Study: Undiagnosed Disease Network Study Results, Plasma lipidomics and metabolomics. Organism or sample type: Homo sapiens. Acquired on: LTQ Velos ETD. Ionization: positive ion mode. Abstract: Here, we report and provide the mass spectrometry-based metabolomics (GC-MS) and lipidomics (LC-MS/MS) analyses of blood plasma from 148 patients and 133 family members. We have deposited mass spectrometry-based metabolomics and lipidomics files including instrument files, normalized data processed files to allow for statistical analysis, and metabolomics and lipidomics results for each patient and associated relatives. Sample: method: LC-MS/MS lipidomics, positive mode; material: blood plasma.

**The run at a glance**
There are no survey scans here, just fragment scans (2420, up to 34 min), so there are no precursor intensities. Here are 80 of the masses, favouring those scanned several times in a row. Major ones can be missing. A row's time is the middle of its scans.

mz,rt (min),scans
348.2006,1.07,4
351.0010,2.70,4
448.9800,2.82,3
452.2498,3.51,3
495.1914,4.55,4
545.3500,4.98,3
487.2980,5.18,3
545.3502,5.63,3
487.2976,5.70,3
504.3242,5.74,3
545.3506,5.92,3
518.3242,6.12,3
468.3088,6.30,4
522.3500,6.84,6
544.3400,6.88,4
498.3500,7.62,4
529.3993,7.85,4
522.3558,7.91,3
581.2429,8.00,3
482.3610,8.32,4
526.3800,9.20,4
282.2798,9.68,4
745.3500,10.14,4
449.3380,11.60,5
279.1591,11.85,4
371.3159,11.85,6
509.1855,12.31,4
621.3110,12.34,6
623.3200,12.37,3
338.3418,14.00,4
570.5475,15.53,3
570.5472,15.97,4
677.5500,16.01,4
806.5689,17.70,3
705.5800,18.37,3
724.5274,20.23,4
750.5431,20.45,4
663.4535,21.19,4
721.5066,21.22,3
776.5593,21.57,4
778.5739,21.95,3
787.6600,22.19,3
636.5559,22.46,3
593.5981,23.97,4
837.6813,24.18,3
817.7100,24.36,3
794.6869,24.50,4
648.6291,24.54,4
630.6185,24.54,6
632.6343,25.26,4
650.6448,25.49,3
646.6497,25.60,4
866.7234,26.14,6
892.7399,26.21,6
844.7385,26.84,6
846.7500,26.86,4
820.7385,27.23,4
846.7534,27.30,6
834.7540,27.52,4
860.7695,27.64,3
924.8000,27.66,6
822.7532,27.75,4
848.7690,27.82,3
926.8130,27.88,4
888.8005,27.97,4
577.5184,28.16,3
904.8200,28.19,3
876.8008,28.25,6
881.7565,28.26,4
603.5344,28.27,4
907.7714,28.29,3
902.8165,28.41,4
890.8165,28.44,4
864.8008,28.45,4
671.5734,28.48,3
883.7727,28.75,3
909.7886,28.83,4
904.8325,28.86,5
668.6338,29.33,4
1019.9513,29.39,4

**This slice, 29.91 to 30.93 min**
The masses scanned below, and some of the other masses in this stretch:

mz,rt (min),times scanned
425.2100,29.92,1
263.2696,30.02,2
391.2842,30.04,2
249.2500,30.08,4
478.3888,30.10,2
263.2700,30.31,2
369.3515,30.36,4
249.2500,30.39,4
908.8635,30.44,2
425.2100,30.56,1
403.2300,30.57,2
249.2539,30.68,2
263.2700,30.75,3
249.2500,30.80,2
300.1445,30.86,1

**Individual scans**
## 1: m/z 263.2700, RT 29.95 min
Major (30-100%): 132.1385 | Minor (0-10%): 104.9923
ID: Tentative composition C14H35N2O2+.

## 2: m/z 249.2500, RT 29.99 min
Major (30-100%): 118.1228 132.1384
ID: Not annotated.

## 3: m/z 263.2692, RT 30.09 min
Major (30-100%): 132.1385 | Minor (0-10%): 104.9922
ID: Tentative composition C14H35N2O2+.

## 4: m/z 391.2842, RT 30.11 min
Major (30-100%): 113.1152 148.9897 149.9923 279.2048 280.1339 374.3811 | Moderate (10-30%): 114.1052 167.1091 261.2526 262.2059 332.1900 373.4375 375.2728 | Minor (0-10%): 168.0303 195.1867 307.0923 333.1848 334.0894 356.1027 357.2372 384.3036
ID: Composition C24H39O4+; not identified further. A better scan would help confirm this. Some main peaks are unassigned, so the spectrum may be mixed.

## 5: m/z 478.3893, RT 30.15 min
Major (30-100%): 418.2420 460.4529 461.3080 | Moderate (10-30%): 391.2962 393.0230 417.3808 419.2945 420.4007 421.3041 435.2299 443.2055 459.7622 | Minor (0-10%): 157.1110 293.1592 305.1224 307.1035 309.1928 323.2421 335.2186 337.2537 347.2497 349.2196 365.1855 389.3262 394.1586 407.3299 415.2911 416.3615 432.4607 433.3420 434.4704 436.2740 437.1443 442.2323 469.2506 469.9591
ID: Tentative composition C29H52NO4+. A better scan would help confirm this.

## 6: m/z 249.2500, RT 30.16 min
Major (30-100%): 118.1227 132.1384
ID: Not annotated.

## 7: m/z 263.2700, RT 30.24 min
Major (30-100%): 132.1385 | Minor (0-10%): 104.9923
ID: Tentative composition C14H35N2O2+.

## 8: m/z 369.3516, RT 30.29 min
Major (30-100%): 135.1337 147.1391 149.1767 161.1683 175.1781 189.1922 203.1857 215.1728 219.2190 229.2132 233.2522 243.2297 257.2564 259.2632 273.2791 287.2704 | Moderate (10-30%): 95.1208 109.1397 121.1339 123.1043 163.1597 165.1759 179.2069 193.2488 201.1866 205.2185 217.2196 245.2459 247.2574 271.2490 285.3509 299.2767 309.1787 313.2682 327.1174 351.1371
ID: Tentative composition C27H45+. A better scan would help confirm this. Some main peaks are unassigned, so the spectrum may be mixed.

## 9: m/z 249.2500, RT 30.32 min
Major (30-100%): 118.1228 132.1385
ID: Unassigned.

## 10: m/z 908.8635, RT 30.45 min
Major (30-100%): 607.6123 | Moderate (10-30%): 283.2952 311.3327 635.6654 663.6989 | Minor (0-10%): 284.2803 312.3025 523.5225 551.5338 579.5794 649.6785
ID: Composition C57H114NO6+; not identified further.

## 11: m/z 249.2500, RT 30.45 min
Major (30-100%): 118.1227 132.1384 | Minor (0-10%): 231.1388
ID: No confident match or formula.

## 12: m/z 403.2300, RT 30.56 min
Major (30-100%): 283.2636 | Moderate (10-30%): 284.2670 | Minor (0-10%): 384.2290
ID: Tentative composition C20H35O8+. A better scan would help confirm this.

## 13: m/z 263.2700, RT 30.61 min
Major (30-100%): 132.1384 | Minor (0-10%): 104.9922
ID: Tentative composition C14H35N2O2+.

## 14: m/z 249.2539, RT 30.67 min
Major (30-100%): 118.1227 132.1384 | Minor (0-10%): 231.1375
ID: Small ions: 132.1384 C7H18NO+, 118.1227 C6H16NO+.

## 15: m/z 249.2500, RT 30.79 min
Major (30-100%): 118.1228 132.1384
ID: Unassigned.

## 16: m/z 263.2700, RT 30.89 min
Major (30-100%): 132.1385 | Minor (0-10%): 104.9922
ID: Tentative composition C14H35N2O2+.

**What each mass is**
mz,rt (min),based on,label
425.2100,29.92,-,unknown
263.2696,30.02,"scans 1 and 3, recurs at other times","tentatively C14H35N2O2+ (perhaps background, or a peak's tail)"
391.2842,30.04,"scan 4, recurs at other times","probably C24H39O4+ (the spectrum may be mixed) (perhaps background, or a peak's tail)"
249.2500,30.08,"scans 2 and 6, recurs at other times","unknown (perhaps background, or a peak's tail)"
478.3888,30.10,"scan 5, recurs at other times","tentatively C29H52NO4+ (perhaps background, or a peak's tail)"
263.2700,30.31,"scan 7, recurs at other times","tentatively C14H35N2O2+ (perhaps background, or a peak's tail)"
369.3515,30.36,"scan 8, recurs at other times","tentatively C27H45+ (the spectrum may be mixed) (perhaps background, or a peak's tail)"
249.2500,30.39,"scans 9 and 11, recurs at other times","unknown (perhaps background, or a peak's tail)"
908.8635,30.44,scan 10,probably C57H114NO6+
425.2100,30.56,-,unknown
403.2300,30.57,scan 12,tentatively C20H35O8+
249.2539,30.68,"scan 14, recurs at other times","unknown (perhaps background, or a peak's tail)"
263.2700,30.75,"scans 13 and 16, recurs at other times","tentatively C14H35N2O2+ (perhaps background, or a peak's tail)"
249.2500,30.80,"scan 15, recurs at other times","unknown (perhaps background, or a peak's tail)"
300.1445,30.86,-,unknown